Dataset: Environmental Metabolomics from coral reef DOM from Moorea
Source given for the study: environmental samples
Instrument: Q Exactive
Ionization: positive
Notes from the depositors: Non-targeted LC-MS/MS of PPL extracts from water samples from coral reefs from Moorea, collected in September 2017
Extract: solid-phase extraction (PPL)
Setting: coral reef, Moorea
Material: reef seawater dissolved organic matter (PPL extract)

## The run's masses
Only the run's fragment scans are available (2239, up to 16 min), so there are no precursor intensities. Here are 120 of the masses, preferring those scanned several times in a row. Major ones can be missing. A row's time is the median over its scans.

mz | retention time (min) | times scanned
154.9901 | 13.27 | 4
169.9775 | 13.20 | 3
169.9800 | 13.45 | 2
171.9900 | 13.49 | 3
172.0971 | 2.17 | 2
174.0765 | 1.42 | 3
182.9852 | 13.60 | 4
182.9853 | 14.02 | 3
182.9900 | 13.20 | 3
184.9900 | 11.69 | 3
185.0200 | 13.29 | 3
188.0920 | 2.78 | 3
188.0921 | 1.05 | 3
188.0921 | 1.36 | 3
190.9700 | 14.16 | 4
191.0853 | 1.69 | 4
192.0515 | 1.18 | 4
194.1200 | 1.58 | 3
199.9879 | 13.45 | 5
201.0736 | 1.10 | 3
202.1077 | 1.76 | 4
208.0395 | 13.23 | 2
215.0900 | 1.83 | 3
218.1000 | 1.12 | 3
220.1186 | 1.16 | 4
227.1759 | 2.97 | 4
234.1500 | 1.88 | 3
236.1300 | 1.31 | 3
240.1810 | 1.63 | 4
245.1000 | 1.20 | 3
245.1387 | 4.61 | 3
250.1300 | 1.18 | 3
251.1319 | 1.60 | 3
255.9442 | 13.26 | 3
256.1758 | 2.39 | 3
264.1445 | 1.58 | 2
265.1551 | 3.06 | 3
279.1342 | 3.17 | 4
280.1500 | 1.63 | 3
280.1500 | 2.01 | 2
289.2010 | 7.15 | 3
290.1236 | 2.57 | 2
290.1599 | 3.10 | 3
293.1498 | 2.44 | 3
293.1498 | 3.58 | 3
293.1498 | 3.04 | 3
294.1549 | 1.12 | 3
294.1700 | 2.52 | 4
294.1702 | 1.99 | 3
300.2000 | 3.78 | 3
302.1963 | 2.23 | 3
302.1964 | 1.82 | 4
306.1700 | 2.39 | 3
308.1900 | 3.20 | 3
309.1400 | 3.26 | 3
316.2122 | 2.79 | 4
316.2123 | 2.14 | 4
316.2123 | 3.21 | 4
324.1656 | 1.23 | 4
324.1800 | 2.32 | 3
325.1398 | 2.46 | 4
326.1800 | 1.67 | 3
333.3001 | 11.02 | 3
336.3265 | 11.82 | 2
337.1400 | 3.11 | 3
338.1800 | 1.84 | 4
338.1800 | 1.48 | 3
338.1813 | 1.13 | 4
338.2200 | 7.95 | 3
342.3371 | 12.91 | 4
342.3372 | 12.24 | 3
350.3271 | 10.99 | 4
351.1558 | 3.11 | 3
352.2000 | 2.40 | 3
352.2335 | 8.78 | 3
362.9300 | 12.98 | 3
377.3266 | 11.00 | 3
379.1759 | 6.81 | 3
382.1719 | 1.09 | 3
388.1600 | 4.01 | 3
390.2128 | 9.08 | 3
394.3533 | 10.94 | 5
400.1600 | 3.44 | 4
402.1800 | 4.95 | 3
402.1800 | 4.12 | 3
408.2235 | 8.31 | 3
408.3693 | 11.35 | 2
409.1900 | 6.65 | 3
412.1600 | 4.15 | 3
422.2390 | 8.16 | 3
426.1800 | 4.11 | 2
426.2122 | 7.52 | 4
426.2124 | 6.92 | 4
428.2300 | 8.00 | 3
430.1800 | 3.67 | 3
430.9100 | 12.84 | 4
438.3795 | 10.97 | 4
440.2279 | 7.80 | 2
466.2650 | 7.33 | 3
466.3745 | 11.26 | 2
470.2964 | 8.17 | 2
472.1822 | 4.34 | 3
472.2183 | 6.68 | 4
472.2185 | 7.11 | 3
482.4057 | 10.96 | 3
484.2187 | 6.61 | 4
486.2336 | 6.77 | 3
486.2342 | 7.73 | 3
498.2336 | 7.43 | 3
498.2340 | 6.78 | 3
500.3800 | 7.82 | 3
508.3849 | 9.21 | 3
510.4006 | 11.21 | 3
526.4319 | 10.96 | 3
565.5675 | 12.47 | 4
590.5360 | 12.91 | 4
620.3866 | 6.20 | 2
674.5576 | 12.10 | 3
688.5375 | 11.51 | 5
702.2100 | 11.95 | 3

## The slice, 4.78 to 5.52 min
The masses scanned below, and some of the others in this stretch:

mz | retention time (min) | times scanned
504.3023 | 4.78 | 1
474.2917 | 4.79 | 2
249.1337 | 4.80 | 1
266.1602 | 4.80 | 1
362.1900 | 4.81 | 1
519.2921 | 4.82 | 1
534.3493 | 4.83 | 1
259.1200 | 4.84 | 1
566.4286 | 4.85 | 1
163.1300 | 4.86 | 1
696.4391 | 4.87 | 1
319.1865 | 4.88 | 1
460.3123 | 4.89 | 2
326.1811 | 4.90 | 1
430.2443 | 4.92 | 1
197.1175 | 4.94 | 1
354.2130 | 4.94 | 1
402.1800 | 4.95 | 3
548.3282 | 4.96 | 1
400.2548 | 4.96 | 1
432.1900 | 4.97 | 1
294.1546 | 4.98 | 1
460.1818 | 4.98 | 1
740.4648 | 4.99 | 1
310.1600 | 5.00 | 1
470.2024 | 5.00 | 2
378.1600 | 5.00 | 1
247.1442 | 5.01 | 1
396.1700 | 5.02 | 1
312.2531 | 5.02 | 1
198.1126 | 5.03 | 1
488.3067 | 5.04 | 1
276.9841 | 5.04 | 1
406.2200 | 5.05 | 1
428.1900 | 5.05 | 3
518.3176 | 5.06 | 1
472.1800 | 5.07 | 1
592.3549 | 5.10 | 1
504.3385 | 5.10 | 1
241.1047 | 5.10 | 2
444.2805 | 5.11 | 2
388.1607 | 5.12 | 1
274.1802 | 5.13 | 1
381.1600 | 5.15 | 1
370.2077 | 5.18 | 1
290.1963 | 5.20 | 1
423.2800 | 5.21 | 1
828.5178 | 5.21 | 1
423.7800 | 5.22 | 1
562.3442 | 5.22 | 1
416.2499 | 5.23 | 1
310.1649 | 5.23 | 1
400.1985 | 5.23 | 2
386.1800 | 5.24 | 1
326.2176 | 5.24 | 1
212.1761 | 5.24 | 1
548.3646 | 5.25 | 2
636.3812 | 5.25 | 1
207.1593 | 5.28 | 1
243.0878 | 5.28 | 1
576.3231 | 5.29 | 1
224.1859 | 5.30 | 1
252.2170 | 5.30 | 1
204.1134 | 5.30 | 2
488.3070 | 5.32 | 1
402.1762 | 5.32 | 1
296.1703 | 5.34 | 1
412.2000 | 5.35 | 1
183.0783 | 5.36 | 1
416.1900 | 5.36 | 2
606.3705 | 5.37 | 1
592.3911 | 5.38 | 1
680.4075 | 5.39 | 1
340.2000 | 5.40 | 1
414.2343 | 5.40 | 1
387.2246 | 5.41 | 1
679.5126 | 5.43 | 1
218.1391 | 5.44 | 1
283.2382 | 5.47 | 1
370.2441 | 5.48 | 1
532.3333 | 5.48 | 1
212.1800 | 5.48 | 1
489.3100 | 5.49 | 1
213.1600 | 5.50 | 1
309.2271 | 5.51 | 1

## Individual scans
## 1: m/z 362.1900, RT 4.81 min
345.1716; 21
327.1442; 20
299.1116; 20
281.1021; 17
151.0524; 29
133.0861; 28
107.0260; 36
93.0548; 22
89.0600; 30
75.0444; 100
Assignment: Small ions: 133.0861 C6H13O3+, 93.0548 C3H9O3+, 89.0600 C4H9O2+, 75.0444 C3H7O2+. Possible markers: 133.0861 (polyethylene glycol unit), 89.0600 (polyethylene glycol unit). Formula: undetermined. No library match.

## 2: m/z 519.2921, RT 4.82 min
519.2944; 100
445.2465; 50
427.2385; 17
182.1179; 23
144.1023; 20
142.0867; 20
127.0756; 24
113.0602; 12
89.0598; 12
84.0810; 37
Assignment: Tentative composition C24H43N2O10+. (p = 0.52)

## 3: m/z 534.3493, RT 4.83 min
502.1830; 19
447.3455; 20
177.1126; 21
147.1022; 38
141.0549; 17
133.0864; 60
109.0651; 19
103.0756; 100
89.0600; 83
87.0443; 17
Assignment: C23H52NO12+; most likely C23H48O12 as [M+NH4]+. No structure assigned. (p = 0.74). Likely class: Organooxygen compounds.
Chance of each structure for C23H48O12 [M+NH4]+: COCCOCCOCCOCCOCCOCCOCCOCCOCCOCCOCCO, p=45% | none of these, p=55%

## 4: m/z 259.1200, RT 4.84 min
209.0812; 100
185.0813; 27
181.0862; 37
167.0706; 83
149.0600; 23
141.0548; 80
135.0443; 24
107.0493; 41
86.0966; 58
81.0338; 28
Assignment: Small ions: 107.0493 C7H7O+, 86.0966 C5H12N+, 81.0338 C5H5O+. Possible markers: 86.0966 (leucine or isoleucine immonium). Formula: undetermined. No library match.

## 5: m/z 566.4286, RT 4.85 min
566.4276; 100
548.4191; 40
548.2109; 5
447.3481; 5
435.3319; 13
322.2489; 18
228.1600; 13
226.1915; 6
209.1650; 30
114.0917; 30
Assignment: Neutral losses: H2O to 548.4191. [M+H]+ of C30H55N5O5; best candidate, uncertain: O=C1CCCCCNC(=O)CCCCCNC(=O)CCCCCNC(=O)CCCCCNC(=O)CCCCCN1. (p = 0.51).
Chance of each structure for C30H55N5O5 [M+H]+: O=C1CCCCCNC(=O)CCCCCNC(=O)CCCCCNC(=O)CCCCCNC(=O)CCCCCN1, p=51% | none of these, p=49%

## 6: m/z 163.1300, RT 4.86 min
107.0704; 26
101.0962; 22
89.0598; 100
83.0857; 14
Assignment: Small ions: 89.0598 C4H9O2+. Possible markers: 89.0598 (polyethylene glycol unit). Formula: undetermined. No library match.

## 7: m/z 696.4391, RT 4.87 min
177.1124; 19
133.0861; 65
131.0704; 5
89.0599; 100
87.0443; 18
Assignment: [M+NH4]+ of C30H62O16, probably HO-PEG15-OH, OCCOCCOCCOCCOCCOCCOCCOCCOCCOCCOCCOCCOCCOCCOCCO. (p = 0.89). Likely class: Organooxygen compounds.
Chance of each structure for C30H62O16 [M+NH4]+: HO-PEG15-OH, OCCOCCOCCOCCOCCOCCOCCOCCOCCOCCOCCOCCOCCOCCOCCO, p=89% | none of these, p=11%

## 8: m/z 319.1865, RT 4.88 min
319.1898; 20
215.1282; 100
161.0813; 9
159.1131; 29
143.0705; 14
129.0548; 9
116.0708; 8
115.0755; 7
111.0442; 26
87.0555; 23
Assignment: Small ions: 159.1131 C7H15N2O2+, 143.0705 C7H11O3+, 129.0548 C6H9O3+, 111.0442 C6H7O2+, 87.0555 C3H7N2O+. Ranked ion formulas (unconfirmed): C14H27N2O6+ 0.36. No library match.

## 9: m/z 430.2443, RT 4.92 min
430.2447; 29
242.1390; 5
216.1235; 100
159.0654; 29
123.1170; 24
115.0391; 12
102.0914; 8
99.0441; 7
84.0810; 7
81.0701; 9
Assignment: [M+H]+ of C21H35NO8, probably COC(=O)CCC(=O)OCCN1C(C)(C)CC(OC(=O)CCC(=O)OC)CC1(C)C. (p = 0.77).
Chance of each structure for C21H35NO8 [M+H]+: COC(=O)CCC(=O)OCCN1C(C)(C)CC(OC(=O)CCC(=O)OC)CC1(C)C, p=77% | none of these, p=23%

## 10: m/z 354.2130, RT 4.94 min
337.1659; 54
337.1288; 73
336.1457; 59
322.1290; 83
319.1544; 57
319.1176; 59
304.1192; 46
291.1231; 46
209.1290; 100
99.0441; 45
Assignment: Tentative composition C15H32NO8+. This spectrum alone may not be enough to confirm it. Some main peaks are unassigned, so the spectrum may be mixed.

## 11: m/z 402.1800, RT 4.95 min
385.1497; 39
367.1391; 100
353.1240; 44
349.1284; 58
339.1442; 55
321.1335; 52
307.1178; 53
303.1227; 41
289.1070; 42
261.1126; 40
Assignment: Reads as calcium adduct ion (CaC17H32NO7+). (p = 0.85)

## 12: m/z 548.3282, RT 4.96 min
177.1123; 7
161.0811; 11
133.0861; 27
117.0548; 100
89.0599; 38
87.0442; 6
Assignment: [M+NH4]+ of C23H46O13, probably COC(=O)COCCOCCOCCOCCOCCOCCOCCOCCOCCOCCO. (p = 0.73).
Chance of each structure for C23H46O13 [M+NH4]+: COC(=O)COCCOCCOCCOCCOCCOCCOCCOCCOCCOCCO, p=73% | O=C(O)CCOCCOCCOCCOCCOCCOCCOCCOCCOCCOCCO, p=4% | none of these, p=23%

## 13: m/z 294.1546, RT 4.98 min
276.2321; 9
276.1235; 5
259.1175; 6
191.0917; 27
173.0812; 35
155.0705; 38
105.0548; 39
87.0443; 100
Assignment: [M+NH4]+ of C12H20O7; best candidate, uncertain: 3R-[3R-(3R-Hydroxybutyryloxy)-butyryloxy)buteric acid, CC(O)CC(=O)OC(C)CC(=O)OC(C)CC(=O)O. (p = 0.70).
Chance of each structure for C12H20O7 [M+NH4]+: 3R-[3R-(3R-Hydroxybutyryloxy)-butyryloxy)buteric acid, CC(O)CC(=O)OC(C)CC(=O)OC(C)CC(=O)O, p=70% | none of these, p=30%

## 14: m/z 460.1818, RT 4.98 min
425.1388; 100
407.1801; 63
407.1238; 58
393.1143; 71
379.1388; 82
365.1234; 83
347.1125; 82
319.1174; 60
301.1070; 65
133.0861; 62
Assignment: Composition C20H30NO11+; not identified further. (p = 0.99)

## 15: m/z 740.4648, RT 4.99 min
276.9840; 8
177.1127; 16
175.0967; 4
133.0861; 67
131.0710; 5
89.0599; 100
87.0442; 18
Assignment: [M+NH4]+ of C32H66O17, probably HO-PEG16-OH, OCCOCCOCCOCCOCCOCCOCCOCCOCCOCCOCCOCCOCCOCCOCCOCCO. (p = 0.83). Likely class: Organooxygen compounds.
Chance of each structure for C32H66O17 [M+NH4]+: HO-PEG16-OH, OCCOCCOCCOCCOCCOCCOCCOCCOCCOCCOCCOCCOCCOCCOCCOCCO, p=83% | none of these, p=17%

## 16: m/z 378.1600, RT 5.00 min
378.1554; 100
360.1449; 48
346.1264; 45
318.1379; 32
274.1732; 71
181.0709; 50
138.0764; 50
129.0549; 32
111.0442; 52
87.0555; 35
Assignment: Neutral losses: C2H4O2 to 318.1379. Small ions: 129.0549 C6H9O3+, 111.0442 C6H7O2+, 87.0555 C3H7N2O+. Formula: undetermined. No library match.

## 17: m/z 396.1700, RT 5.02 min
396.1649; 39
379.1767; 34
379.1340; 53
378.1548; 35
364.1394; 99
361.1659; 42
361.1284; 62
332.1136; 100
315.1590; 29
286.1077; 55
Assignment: Reads as calcium adduct ion (CaC18H30NO6+). (p = 0.70)

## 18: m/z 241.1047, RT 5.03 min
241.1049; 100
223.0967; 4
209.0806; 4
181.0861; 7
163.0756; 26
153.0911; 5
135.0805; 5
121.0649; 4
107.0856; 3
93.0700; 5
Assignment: C10H18NaO5+; most likely C10H18O5 as [M+Na]+. No structure assigned. (p = 0.80)

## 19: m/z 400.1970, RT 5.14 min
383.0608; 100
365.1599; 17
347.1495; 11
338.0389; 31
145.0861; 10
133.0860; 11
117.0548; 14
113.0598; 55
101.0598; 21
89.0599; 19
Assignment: Neutral losses: H2O + NH3 to 365.1599. C19H30NO8+; most likely C19H26O8 as [M+NH4]+. No structure assigned. A better scan would help confirm this. (p = 0.91)

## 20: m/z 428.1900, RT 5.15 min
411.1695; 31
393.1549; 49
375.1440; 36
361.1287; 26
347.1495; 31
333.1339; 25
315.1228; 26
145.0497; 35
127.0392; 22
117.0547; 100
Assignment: C20H30NO9+; most likely C20H26O9 as [M+NH4]+. No structure assigned. (p = 0.87)

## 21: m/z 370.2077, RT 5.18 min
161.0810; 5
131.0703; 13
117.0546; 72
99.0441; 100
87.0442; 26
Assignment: [M+NH4]+ of C15H28O9; a weak lead is COC(=O)CCOCCOCCOCCOCCOCCC(=O)O or something close to it. (p = 0.51). Likely class: Carboxylic acids and derivatives.
Chance of each structure for C15H28O9 [M+NH4]+: COC(=O)CCOCCOCCOCCOCCOCCC(=O)O, p=36% | COC(=O)CCOCCOCCOCCOCCOCC(=O)OC, p=16% | none of these, p=48%

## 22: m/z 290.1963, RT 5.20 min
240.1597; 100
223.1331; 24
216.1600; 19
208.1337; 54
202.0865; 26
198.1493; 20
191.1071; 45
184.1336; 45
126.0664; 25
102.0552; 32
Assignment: C14H28NO5+; most likely C14H27NO5 as [M+H]+. No structure assigned. (p = 0.84)

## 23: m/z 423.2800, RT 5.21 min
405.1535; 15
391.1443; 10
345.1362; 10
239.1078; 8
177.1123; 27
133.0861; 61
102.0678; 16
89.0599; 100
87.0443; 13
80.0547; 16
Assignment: Small ions: 133.0861 C6H13O3+, 89.0599 C4H9O2+, 87.0443 C4H7O2+. Possible markers: 133.0861 (polyethylene glycol unit), 89.0599 (polyethylene glycol unit). Formula: undetermined. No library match.

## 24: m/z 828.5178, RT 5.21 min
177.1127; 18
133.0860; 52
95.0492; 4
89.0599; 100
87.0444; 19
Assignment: [M+NH4]+ of C36H74O19; best candidate, uncertain: OCCOCCOCCOCCOCCOCCOCCOCCOCCOCCOCCOCCOCCOCCOCCOCCOCCOCCO. (p = 0.69). Likely class: Organooxygen compounds.
Chance of each structure for C36H74O19 [M+NH4]+: OCCOCCOCCOCCOCCOCCOCCOCCOCCOCCOCCOCCOCCOCCOCCOCCOCCOCCO, p=69% | none of these, p=31%

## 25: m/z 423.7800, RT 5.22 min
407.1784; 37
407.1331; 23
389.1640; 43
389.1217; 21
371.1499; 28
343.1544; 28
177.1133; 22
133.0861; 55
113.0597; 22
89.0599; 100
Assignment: Small ions: 133.0861 C6H13O3+, 113.0597 C6H9O2+, 89.0599 C4H9O2+. Possible markers: 133.0861 (polyethylene glycol unit), 89.0599 (polyethylene glycol unit). Formula: undetermined. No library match.

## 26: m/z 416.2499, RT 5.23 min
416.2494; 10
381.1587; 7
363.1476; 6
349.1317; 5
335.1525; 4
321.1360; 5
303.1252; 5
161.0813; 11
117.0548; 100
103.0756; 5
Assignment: [M+NH4]+ of C17H34O10; a weak lead is COC(=O)COCCOCCOCCOCCOCCOCCOCCO or something close to it. A better scan would help confirm this. (p = 0.50).
Chance of each structure for C17H34O10 [M+NH4]+: COC(=O)COCCOCCOCCOCCOCCOCCOCCO, p=31% | none of these, p=69%

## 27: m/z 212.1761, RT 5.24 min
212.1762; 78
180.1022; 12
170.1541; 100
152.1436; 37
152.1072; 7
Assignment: C11H22N3O+; most likely C11H21N3O as [M+H]+. No structure assigned. (p = 0.80)

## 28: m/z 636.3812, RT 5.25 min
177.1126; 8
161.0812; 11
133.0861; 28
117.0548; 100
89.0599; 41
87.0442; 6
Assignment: [M+NH4]+ of C27H54O15, probably COC(=O)COCCOCCOCCOCCOCCOCCOCCOCCOCCOCCOCCOCCO. (p = 0.73). Likely class: Carboxylic acids and derivatives.
Chance of each structure for C27H54O15 [M+NH4]+: COC(=O)COCCOCCOCCOCCOCCOCCOCCOCCOCCOCCOCCOCCO, p=73% | O=C(O)CCOCCOCCOCCOCCOCCOCCOCCOCCOCCOCCOCCOCCO, p=6% | none of these, p=21%

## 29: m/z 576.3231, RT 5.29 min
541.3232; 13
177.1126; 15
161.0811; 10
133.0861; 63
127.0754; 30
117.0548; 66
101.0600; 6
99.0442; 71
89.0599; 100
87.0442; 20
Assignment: C24H50NO14+; most likely C24H46O14 as [M+NH4]+. No structure assigned. (p = 0.78).
Chance of each structure for C24H46O14 [M+NH4]+: O=C(O)CCOCCOCCOCCOCCOCCOCCOCCOCCOCCOCCC(=O)O, p=37% | none of these, p=63%

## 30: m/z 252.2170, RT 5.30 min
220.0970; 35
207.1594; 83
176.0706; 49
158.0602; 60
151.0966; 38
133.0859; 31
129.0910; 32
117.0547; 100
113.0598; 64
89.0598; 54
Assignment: Neutral losses: C2H7N to 207.1594. C12H30NO4+; most likely C12H26O4 as [M+NH4]+. No structure assigned. (p = 0.88) Likely class: Organooxygen compounds. A better scan would help confirm this.

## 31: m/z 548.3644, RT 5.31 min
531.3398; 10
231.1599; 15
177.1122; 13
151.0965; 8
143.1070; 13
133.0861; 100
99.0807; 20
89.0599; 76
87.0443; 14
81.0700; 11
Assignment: C24H54NO12+; most likely C24H50O12 as [M+NH4]+. No structure assigned. (p = 0.89).
Chance of each structure for C24H50O12 [M+NH4]+: CCC(COCCOCCOCCO)(COCCOCCOCCO)COCCOCCOCCO, p=11% | CCC(O)COCCOCCOCCOCCOCCOCCOCCOCCOCCOCCO, p=5% | OCCOCCOCCOCCOCCOCCCCC(O)COCCOCCOCCOCCO (in silico), p=4% | OCCOCCOCCOCCOCCOCCCCOCCOCCOCCOCCOCCO (in silico), p=3% | none of these, p=77%

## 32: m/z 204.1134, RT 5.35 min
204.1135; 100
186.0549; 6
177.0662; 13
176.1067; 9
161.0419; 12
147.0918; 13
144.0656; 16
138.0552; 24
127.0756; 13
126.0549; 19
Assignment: Small ions: 147.0918 C9H11N2+, 127.0756 C7H11O2+. Formula: undetermined. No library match.

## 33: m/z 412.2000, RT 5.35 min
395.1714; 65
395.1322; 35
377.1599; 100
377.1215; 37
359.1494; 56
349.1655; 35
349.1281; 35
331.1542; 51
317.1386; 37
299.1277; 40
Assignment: Formula: undetermined. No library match.

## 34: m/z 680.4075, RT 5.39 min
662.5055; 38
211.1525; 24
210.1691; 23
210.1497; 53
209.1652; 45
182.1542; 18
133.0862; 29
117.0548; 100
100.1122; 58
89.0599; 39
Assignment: Tentative composition C29H62NO16+. (p = 0.82)

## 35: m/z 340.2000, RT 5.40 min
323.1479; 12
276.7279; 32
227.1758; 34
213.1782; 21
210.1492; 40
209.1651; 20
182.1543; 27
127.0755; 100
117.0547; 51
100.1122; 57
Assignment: Small ions: 127.0755 C7H11O2+, 117.0547 C5H9O3+, 100.1122 C6H14N+. Formula: undetermined. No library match.

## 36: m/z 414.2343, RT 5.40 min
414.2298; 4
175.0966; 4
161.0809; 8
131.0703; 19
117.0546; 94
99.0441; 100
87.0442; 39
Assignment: C17H36NO10+; most likely C17H32O10 as [M+NH4]+. No structure assigned. (p = 0.98). Likely class: Carboxylic acids and derivatives.
Chance of each structure for C17H32O10 [M+NH4]+: COC(=O)CCOCCOCCOCCOCCOCCOCCC(=O)O, p=22% | COC(=O)CCOCCOCCOCCOCCOCCOCC(=O)OC, p=10% | none of these, p=68%

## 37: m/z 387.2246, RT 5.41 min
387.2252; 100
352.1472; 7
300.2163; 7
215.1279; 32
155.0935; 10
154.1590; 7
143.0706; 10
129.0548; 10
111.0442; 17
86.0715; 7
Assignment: Small ions: 154.1590 C10H20N+, 143.0706 C7H11O3+, 129.0548 C6H9O3+, 111.0442 C6H7O2+, 86.0715 C3H8N3+. Ranked ion formulas (unconfirmed): C17H31N4O6+ 0.12. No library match.

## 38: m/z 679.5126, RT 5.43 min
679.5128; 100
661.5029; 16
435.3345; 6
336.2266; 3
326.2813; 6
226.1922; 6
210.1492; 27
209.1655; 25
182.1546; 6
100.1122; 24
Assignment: Neutral losses: H2O to 661.5029. [M+H]+ of C36H66N6O6; a weak lead is O=C1CCCCC(=O)NCCCCCCNC(=O)CCCCC(=O)NCCCCCCNC(=O)CCCCC(=O)NCCCCCCN1 or something close to it. (p = 0.51). Likely class: Lactams.
Chance of each structure for C36H66N6O6 [M+H]+: O=C1CCCCC(=O)NCCCCCCNC(=O)CCCCC(=O)NCCCCCCNC(=O)CCCCC(=O)NCCCCCCN1, p=35% | none of these, p=65%

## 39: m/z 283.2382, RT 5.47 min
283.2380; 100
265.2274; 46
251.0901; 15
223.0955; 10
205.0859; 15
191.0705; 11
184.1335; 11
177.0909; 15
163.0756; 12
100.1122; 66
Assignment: Neutral losses: H2O to 265.2274. C16H31N2O2+; most likely C16H30N2O2 as [M+H]+. No structure assigned. A better scan would help confirm this. (p = 0.80).
Chance of each structure for C16H30N2O2 [M+H]+: 1,8-diazacyclooctadecane-9,18-dione, O=C1CCCCCCCCC(=O)NCCCCCCN1, p=41% | none of these, p=59%

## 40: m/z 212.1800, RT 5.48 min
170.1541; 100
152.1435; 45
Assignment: Formula: undetermined. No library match.

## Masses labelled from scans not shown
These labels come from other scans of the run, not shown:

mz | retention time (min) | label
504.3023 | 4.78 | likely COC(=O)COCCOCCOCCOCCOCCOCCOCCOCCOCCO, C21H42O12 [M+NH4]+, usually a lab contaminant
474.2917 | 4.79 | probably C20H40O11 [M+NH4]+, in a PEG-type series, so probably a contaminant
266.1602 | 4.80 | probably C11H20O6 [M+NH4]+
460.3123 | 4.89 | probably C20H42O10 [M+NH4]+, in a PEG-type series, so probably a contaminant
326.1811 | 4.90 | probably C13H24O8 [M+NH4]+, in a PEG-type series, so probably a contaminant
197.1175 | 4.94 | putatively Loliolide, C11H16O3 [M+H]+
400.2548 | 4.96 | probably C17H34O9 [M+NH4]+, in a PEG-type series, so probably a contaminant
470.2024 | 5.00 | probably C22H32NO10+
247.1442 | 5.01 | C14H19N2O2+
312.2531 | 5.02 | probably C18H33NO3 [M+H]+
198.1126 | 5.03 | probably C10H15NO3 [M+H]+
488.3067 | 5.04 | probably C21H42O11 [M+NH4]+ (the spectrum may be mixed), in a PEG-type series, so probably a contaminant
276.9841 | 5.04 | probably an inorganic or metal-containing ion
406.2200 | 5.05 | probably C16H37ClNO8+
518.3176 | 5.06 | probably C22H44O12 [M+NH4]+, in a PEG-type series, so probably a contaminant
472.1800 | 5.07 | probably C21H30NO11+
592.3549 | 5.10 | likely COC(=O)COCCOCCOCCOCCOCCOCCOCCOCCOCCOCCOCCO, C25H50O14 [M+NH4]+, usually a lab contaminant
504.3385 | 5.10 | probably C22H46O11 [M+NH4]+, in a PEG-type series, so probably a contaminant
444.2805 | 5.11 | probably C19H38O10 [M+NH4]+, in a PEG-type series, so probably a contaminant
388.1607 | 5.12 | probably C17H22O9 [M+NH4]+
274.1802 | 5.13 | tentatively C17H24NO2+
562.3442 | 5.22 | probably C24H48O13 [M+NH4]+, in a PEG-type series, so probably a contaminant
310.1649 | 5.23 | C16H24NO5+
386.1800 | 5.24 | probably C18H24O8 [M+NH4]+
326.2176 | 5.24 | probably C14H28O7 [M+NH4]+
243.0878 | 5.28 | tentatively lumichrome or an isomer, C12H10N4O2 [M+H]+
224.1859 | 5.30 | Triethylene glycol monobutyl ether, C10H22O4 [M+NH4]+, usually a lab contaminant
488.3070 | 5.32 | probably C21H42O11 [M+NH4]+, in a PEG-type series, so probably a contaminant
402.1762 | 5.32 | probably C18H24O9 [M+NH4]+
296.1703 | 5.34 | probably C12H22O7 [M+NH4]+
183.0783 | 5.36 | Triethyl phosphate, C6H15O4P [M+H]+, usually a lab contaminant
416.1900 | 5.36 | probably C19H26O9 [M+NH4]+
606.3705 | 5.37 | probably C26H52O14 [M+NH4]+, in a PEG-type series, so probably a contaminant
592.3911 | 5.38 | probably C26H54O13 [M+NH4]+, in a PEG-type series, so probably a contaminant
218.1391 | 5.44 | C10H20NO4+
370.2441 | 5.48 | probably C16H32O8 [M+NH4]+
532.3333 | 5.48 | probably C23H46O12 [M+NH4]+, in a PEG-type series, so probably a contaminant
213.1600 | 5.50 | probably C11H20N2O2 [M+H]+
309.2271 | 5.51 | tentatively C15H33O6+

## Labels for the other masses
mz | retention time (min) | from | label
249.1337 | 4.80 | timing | probably [M+H]+ of the molecule that gives 266.1602 (C11H20O6)
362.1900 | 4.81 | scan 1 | unassigned
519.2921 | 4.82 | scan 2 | tentatively C24H43N2O10+
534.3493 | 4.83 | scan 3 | probably C23H48O12 [M+NH4]+
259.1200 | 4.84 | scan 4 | unassigned
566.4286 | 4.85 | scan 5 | tentatively O=C1CCCCCNC(=O)CCCCCNC(=O)CCCCCNC(=O)CCCCCNC(=O)CCCCCN1, C30H55N5O5 [M+H]+, usually a lab contaminant
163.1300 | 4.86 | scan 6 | unassigned
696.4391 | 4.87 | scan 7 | likely HO-PEG15-OH, C30H62O16 [M+NH4]+, usually a lab contaminant
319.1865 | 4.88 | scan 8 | unassigned
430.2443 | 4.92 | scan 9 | likely COC(=O)CCC(=O)OCCN1C(C)(C)CC(OC(=O)CCC(=O)OC)CC1(C)C, C21H35NO8 [M+H]+, usually a lab contaminant
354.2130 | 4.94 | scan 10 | tentatively C15H32NO8+ (the spectrum may be mixed)
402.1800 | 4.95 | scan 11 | probably a calcium adduct ion
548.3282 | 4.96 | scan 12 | likely COC(=O)COCCOCCOCCOCCOCCOCCOCCOCCOCCOCCO, C23H46O13 [M+NH4]+, usually a lab contaminant
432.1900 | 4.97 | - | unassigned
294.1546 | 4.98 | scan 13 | tentatively 3R-[3R-(3R-Hydroxybutyryloxy)-butyryloxy)buteric acid, C12H20O7 [M+NH4]+
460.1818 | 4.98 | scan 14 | C20H30NO11+
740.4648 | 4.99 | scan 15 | likely HO-PEG16-OH, C32H66O17 [M+NH4]+, usually a lab contaminant
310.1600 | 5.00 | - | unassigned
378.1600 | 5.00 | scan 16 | unassigned
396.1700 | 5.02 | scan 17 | probably a calcium adduct ion
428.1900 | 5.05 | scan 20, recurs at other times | probably C20H26O9 [M+NH4]+ (perhaps background, or a peak's tail)
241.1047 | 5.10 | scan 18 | probably C10H18O5 [M+Na]+
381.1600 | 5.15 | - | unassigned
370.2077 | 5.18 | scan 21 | tentatively COC(=O)CCOCCOCCOCCOCCOCCC(=O)O or an isomer, C15H28O9 [M+NH4]+, usually a lab contaminant
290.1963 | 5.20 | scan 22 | probably C14H27NO5 [M+H]+
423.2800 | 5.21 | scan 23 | unassigned
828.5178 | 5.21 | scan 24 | tentatively OCCOCCOCCOCCOCCOCCOCCOCCOCCOCCOCCOCCOCCOCCOCCOCCOCCOCCO, C36H74O19 [M+NH4]+, usually a lab contaminant
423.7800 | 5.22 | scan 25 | unassigned
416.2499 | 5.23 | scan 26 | tentatively COC(=O)COCCOCCOCCOCCOCCOCCOCCO or an isomer, C17H34O10 [M+NH4]+, usually a lab contaminant
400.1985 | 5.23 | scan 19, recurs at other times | probably C19H26O8 [M+NH4]+ (perhaps background, or a peak's tail)
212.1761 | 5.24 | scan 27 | probably C11H21N3O [M+H]+
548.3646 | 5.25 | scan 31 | probably C24H50O12 [M+NH4]+, in a PEG-type series, so probably a contaminant
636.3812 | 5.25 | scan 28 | likely COC(=O)COCCOCCOCCOCCOCCOCCOCCOCCOCCOCCOCCOCCO, C27H54O15 [M+NH4]+, usually a lab contaminant
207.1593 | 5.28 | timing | probably [M+H]+ of the molecule that gives 224.1859 (Triethylene glycol monobutyl ether), usually a lab contaminant
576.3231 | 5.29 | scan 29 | probably C24H46O14 [M+NH4]+
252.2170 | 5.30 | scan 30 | probably C12H26O4 [M+NH4]+
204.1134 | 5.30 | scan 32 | unassigned
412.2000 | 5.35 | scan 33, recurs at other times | unassigned (perhaps background, or a peak's tail)
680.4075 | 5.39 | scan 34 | tentatively C29H62NO16+, in a PEG-type series, so probably a contaminant
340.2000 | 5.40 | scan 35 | unassigned
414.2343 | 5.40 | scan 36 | probably C17H32O10 [M+NH4]+, in a PEG-type series, so probably a contaminant
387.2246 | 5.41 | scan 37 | unassigned
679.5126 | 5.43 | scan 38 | tentatively O=C1CCCCC(=O)NCCCCCCNC(=O)CCCCC(=O)NCCCCCCNC(=O)CCCCC(=O)NCCCCCCN1 or an isomer, C36H66N6O6 [M+H]+, usually a lab contaminant
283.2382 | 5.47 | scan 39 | probably C16H30N2O2 [M+H]+
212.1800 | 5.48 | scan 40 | unassigned
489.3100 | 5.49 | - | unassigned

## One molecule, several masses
- At 4.80 min, 2 masses probably come from one molecule, C11H20O6: 266.1602 [M+NH4]+ and 249.1337 [M+H]+.
- At 5.30 min, 2 masses probably come from one molecule, Triethylene glycol monobutyl ether (C10H22O4), usually a lab contaminant: 224.1859 [M+NH4]+ and 207.1593 [M+H]+.